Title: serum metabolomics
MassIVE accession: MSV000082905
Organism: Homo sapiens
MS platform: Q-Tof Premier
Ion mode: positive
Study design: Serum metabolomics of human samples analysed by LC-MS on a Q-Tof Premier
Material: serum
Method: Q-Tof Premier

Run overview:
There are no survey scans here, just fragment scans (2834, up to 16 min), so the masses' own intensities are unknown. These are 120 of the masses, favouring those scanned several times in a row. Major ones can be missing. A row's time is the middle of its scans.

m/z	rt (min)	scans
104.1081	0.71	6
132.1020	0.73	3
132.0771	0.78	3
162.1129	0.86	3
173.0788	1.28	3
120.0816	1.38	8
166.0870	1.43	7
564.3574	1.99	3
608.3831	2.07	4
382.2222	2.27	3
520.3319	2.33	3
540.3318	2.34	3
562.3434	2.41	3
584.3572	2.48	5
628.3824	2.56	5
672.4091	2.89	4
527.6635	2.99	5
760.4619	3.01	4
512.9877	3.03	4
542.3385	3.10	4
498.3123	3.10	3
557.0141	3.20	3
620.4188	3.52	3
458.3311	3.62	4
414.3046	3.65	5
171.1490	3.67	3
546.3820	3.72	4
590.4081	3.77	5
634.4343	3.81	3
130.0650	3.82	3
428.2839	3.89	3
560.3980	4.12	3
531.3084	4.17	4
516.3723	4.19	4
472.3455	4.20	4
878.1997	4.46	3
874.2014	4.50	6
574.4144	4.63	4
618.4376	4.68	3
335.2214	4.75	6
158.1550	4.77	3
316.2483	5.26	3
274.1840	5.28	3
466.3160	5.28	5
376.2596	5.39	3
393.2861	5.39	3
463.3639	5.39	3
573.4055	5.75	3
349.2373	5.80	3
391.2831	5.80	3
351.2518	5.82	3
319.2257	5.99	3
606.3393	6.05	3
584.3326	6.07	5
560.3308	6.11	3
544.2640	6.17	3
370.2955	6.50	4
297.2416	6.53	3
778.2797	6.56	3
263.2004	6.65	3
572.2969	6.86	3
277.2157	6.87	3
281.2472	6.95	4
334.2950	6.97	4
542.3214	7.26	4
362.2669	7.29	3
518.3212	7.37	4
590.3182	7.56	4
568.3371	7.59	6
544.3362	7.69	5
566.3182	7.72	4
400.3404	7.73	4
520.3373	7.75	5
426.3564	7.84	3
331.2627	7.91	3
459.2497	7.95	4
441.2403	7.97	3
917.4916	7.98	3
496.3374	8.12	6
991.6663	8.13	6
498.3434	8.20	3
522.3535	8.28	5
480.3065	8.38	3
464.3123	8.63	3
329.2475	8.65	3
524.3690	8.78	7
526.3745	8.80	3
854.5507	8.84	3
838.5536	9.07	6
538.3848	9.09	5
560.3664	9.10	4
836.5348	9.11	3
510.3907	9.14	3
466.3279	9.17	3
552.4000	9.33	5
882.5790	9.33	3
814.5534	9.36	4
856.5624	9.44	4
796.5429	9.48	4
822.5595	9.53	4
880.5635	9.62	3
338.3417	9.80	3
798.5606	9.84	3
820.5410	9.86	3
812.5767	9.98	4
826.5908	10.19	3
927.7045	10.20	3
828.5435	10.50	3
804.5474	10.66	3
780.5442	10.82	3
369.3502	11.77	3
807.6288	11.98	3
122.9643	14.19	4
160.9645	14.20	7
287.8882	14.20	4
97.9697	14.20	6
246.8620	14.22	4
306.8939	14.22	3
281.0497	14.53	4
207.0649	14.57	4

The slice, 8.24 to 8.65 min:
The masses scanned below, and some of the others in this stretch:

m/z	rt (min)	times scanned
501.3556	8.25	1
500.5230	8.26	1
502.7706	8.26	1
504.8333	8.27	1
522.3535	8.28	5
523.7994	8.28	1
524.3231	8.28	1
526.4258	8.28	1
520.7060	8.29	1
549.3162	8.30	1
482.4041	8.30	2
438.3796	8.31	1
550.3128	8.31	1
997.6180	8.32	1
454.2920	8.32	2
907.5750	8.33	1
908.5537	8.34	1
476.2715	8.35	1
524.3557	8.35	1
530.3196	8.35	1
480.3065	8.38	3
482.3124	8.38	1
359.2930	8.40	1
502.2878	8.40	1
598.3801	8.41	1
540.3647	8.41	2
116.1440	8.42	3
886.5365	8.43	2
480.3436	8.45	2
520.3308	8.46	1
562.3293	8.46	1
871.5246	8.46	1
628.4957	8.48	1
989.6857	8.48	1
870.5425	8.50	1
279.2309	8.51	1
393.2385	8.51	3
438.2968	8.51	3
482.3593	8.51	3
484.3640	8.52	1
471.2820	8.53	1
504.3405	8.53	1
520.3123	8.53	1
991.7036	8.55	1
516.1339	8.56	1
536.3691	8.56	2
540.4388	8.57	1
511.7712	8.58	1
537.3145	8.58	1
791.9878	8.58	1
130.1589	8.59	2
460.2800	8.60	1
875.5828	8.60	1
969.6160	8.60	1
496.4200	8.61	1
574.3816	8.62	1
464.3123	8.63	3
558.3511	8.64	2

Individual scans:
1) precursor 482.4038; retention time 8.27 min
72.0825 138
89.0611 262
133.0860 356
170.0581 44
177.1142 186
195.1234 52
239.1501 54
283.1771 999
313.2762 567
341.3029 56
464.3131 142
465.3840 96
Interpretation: Likely formula C25H52O7 ([M+NH4]+, ion C25H56NO7+). Class: Organooxygen compounds.
Peak formulas, by exact mass: 195.1234 C8H19O5+ | 239.1501 C10H23O6+ | 283.1771 C12H27O7+ | 465.3840 C25H53O7+ (NH3 lost)
Ranked candidates for C25H52O7 [M+NH4]+: 0.22 CCCCCCCCCCCCCOCCOCCOCCOCCOCCOCCO | 0.10 CCCCCCCCCCCC(C)OCCOCCOCCOCCOCCOCCO (in silico) | 0.68 something else

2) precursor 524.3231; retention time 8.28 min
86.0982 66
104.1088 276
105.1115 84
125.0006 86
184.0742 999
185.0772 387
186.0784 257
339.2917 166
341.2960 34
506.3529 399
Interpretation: Low-mass fragments fit 104.1088 C5H14NO+, 86.0982 C5H12N+. Commonly read as 104.1088 (choline), though other structures fit.

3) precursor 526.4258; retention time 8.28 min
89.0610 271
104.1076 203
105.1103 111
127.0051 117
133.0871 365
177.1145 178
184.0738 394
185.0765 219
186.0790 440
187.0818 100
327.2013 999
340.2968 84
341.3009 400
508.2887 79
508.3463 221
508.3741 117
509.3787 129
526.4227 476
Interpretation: Low-mass fragments fit 104.1076 C5H14NO+, 89.0610 C4H9O2+. Commonly read as 104.1076 (choline), 89.0610 (polyethylene glycol unit), though other structures fit.

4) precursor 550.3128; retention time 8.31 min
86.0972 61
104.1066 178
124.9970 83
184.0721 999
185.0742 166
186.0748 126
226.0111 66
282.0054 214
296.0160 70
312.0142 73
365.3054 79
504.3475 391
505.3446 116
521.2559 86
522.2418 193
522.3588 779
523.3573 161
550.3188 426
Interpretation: Best ion formula, uncertain: C26H49NO9P+.

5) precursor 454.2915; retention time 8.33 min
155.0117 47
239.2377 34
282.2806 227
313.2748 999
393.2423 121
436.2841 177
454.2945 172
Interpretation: [M+H]+ of LPE 16:0, C21H44NO7P (rule-based lipid annotation).
Peak formulas, by exact mass: 155.0117 C3H8O5P+ | 282.2806 C18H36NO+ | 313.2748 C19H37O3+ | 393.2423 C19H38O6P+ (C2H7NO lost) | 436.2841 C21H43NO6P+ (H2O lost) | 454.2945 precursor

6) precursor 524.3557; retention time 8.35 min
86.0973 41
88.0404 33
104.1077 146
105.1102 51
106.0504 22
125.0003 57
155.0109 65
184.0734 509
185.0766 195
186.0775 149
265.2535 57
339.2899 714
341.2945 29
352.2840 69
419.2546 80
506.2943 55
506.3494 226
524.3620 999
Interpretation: Best ion formula, uncertain: C26H53NO7P+. The selected precursor is its M+2 isotope peak.

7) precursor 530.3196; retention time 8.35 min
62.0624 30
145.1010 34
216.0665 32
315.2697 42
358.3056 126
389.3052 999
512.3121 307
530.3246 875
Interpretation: Fragments are those of a lysophosphatidylethanolamine. Mass fits LPE 22:4, C27H48NO7P, as [M+H]+.
Peak formulas, by exact mass: 315.2697 C22H35O+ | 389.3052 C25H41O3+ | 512.3121 C27H47NO6P+ (H2O lost) | 530.3246 precursor

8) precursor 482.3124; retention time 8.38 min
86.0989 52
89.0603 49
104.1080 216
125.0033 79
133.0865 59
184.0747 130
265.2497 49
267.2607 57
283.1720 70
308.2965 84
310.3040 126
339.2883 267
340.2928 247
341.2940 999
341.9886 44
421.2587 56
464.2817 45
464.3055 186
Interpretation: Best ion formula, uncertain: C23H47NO7P+. The selected precursor is its M+2 isotope peak.

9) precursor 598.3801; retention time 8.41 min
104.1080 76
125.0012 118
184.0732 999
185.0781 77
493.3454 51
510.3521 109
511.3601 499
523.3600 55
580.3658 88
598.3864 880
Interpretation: Best ion formula, uncertain: C32H57NO7P+. This scan alone may not settle the call.
Peak formulas, by exact mass: 104.1080 C5H14NO+ | 125.0012 C2H6O4P+ | 184.0732 C5H15NO4P+ | 493.3454 C29H50O4P+ | 523.3600 C30H52O5P+ (C2H5NO2 lost) | 598.3864 precursor

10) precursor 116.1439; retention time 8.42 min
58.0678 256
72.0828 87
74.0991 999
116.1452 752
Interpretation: Best ion formula, uncertain: C7H18N+. Some main peaks are unassigned, so the spectrum may be mixed.

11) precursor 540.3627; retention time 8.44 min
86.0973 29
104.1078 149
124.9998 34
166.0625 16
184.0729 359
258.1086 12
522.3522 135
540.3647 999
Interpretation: Likely formula C26H54NO8P ([M+H]+, ion C26H55NO8P+). Class: Glycerophospholipids.
Peak formulas, by exact mass: 86.0973 C5H12N+ | 104.1078 C5H14NO+ | 124.9998 C2H6O4P+ | 166.0625 C5H13NO3P+ | 184.0729 C5H15NO4P+ | 540.3647 precursor

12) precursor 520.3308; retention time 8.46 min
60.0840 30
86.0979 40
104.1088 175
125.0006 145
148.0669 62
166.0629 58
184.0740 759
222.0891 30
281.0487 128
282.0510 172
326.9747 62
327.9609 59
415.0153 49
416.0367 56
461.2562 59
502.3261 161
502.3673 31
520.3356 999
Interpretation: Losses from the precursor: H2O to 502.3261. Low-mass fragments fit 104.1088 C5H14NO+, 86.0979 C5H12N+. Commonly read as 104.1088 (choline), though other structures fit.

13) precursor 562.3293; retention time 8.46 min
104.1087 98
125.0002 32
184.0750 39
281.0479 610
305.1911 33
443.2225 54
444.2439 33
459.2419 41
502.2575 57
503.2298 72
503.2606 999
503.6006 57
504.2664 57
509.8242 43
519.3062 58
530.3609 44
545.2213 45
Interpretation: Losses from the precursor: C3H9N to 503.2606. Low-mass fragments fit 104.1087 C5H14NO+.

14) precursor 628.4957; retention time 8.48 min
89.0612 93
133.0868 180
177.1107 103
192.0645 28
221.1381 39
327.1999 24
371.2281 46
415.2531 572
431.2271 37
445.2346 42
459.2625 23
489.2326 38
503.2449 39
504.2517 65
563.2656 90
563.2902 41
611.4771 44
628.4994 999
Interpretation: Likely formula C32H66O10 ([M+NH4]+, ion C32H70NO10+).
Peak formulas, by exact mass: 89.0612 C4H9O2+ | 133.0868 C6H13O3+ | 221.1381 C10H21O5+ | 371.2281 C16H35O9+ | 415.2531 C18H39O10+ | 611.4771 C32H67O10+ (NH3 lost) | 628.4994 precursor
Ranked candidates for C32H66O10 [M+NH4]+: 0.39 CCCCCCCCCCCCCCOCCOCCOCCOCCOCCOCCOCCOCCOCCO | 0.04 CCCCCCCCCCCCC(C)OCCOCCOCCOCCOCCOCCOCCOCCOCCO (in silico) | 0.57 something else

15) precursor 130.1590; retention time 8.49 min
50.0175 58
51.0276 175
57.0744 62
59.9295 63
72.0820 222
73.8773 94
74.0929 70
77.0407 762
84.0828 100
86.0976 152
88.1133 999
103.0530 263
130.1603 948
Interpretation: Best ion formula, uncertain: C8H20N+. Class: Organonitrogen compounds.
Peak formulas, by exact mass: 72.0820 C4H10N+ (C4H10 lost) | 86.0976 C5H12N+ (C3H8 lost) | 88.1133 C5H14N+ (C3H6 lost) | 130.1603 precursor

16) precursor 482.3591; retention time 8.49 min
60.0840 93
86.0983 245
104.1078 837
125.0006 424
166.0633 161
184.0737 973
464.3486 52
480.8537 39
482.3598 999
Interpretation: C24H52NO6P, seen as [M+H]+: LPC O-16:0. (ether lysophosphatidylcholine).
Peak formulas, by exact mass: 104.1078 C5H14NO+ | 125.0006 C2H6O4P+ | 166.0633 C5H13NO3P+ | 184.0737 C5H15NO4P+ | 482.3598 precursor

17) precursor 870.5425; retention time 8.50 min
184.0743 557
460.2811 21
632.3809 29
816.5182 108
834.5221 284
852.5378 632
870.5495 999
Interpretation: Losses from the precursor: H2O to 852.5378, 3 H2O to 816.5182.

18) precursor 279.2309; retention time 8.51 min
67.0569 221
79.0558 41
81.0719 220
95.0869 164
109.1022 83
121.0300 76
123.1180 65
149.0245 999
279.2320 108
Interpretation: Low-mass fragments fit 123.1180 C9H15+, 109.1022 C8H13+, 95.0869 C7H11+.

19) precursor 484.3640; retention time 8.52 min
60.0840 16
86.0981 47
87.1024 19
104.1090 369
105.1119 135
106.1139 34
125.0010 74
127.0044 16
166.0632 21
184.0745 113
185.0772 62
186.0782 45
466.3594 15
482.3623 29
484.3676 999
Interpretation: Best ion formula, uncertain: C24H53NO6P+. The selected precursor is its M+2 isotope peak.

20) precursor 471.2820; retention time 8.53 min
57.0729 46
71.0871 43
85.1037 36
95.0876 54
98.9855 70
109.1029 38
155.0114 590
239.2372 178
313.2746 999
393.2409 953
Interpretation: Losses from the precursor: C6H6 to 393.2409. Ranked ion formulas (unconfirmed): C25H44O6P+ 0.13.

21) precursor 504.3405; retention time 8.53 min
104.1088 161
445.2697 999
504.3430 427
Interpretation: Appears at about the same time as scan 16, and the two masses fit one molecule, C24H52NO6P, as [M+H]+ there and [M+Na]+ here. Tentatively the lipid LPC O-16:0 (C24H52NO6P, [M+Na]+).
Peak formulas, by exact mass: 104.1088 C5H14NO+ | 445.2697 C21H43NaO6P+ (C3H9N lost) | 504.3430 precursor

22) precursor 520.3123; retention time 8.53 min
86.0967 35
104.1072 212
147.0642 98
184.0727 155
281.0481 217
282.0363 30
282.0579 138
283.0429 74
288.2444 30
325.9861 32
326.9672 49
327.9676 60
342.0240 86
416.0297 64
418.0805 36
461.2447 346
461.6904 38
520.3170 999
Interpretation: Appears at about the same time as scan 16, and the two masses fit one molecule, C24H52NO6P, as [M+H]+ there and [M+K]+ here. The ion is then C24H52KNO6P+.

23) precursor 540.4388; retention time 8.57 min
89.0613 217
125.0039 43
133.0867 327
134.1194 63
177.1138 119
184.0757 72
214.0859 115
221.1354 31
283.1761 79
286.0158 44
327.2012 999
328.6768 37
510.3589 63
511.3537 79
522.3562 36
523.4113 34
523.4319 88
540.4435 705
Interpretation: Best ion formula, uncertain: C35H58NO3+.

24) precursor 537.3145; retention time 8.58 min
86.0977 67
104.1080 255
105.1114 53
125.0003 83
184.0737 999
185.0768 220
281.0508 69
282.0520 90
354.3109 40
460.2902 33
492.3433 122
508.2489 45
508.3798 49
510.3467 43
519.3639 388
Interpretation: Low-mass fragments fit 104.1080 C5H14NO+, 86.0977 C5H12N+. Commonly read as 104.1080 (choline), though other structures fit.

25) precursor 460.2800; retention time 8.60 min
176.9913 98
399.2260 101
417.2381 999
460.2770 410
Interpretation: Tentatively the lipid LPE O-16:1 (C21H44NO6P, [M+Na]+).
Peak formulas, by exact mass: 399.2260 C19H37NaO5P+ (C2H7NO lost) | 417.2381 C19H39NaO6P+ (C2H5N lost) | 460.2770 precursor

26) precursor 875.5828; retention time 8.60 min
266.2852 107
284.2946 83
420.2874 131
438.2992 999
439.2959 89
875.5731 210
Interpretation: Comes out with scan 25, and together they fit one molecule, C21H44NO6P, as [M+Na]+ there and [2M+H]+ here. Likely the lipid LPE O-16:1 (C21H44NO6P, [2M+H]+). Another ion of the same compound would help confirm this.
Peak formulas, by exact mass: 266.2852 C18H36N+ | 284.2946 C18H38NO+ | 420.2874 C21H43NO5P+

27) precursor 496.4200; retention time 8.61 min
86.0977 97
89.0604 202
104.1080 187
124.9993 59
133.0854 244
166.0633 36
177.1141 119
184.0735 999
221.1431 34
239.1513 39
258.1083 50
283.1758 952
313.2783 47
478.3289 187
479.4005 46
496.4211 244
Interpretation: Low-mass fragments fit 104.1080 C5H14NO+, 89.0604 C4H9O2+, 86.0977 C5H12N+. Commonly read as 104.1080 (choline), 89.0604 (polyethylene glycol unit), though other structures fit.

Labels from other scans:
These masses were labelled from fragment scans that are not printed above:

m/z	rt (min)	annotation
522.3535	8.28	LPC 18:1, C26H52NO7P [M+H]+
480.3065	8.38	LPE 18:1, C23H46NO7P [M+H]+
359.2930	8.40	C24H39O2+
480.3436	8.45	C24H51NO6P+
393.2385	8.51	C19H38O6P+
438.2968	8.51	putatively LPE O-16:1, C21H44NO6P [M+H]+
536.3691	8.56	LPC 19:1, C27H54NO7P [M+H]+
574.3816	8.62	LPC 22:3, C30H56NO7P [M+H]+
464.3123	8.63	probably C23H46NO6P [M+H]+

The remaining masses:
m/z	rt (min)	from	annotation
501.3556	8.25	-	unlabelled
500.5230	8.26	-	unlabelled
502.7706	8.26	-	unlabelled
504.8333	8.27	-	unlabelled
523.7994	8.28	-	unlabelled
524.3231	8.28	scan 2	unlabelled
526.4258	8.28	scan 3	unlabelled
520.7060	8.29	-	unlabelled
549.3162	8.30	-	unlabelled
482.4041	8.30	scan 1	probably C25H52O7 [M+NH4]+
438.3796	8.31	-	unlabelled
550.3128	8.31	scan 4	tentatively C26H49NO9P+
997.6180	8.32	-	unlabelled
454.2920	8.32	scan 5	LPE 16:0, C21H44NO7P [M+H]+
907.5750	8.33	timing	probably [2M+H]+ of the molecule that gives 454.2920 (LPE 16:0)
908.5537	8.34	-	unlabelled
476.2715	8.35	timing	probably [M+Na]+ of the molecule that gives 454.2920 (LPE 16:0)
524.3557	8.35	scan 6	perhaps an isotope peak of C26H53NO7P+
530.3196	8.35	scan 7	LPE 22:4, C27H48NO7P [M+H]+
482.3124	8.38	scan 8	perhaps an isotope peak of C23H47NO7P+
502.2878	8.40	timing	probably [M+Na]+ of the molecule that gives 480.3065 (LPE 18:1)
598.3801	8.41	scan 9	tentatively C32H57NO7P+
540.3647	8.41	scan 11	probably C26H54NO8P [M+H]+
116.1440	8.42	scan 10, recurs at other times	tentatively C7H18N+ (the spectrum may be mixed) (perhaps background, or a peak's tail)
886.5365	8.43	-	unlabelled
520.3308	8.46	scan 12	unlabelled
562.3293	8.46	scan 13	unlabelled
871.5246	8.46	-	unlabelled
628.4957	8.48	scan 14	probably C32H66O10 [M+NH4]+
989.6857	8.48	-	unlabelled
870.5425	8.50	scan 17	unlabelled
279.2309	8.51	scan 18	unlabelled
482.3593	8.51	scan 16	putatively LPC O-16:0, C24H52NO6P [M+H]+
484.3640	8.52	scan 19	perhaps an isotope peak of C24H53NO6P+
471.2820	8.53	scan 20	unlabelled
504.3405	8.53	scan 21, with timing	probably [M+Na]+ of the molecule that gives 482.3593 (putatively LPC O-16:0)
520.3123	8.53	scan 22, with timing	probably [M+K]+ of the molecule that gives 482.3593 (putatively LPC O-16:0)
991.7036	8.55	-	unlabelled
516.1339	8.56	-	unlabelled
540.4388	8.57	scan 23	tentatively C35H58NO3+
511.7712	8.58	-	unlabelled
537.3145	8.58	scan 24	unlabelled
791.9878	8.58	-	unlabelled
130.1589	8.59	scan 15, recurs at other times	tentatively C8H20N+ (perhaps background, or a peak's tail)
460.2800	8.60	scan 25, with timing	probably [M+Na]+ of the molecule that gives 875.5828 (likely LPE O-16:1)
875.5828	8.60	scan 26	likely LPE O-16:1, C21H44NO6P [2M+H]+
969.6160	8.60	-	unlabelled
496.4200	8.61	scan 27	unlabelled
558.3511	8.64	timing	probably [M+Na]+ of the molecule that gives 536.3691 (LPC 19:1)

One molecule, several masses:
- At 8.32 min, 3 masses probably come from one molecule, LPE 16:0 (C21H44NO7P): 454.2920 [M+H]+, 476.2715 [M+Na]+ and 907.5750 [2M+H]+.
- At 8.38 min, 2 masses probably come from one molecule, LPE 18:1 (C23H46NO7P): 480.3065 [M+H]+ and 502.2878 [M+Na]+.
- At 8.51 min, 3 masses probably come from one molecule, putatively LPC O-16:0 (C24H52NO6P): 482.3593 [M+H]+, 504.3405 [M+Na]+ and 520.3123 [M+K]+.
- At 8.56 min, 2 masses probably come from one molecule, LPC 19:1 (C27H54NO7P): 536.3691 [M+H]+ and 558.3511 [M+Na]+.
- At 8.60 min, 2 masses probably come from one molecule, likely LPE O-16:1 (C21H44NO6P): 875.5828 [2M+H]+ and 460.2800 [M+Na]+.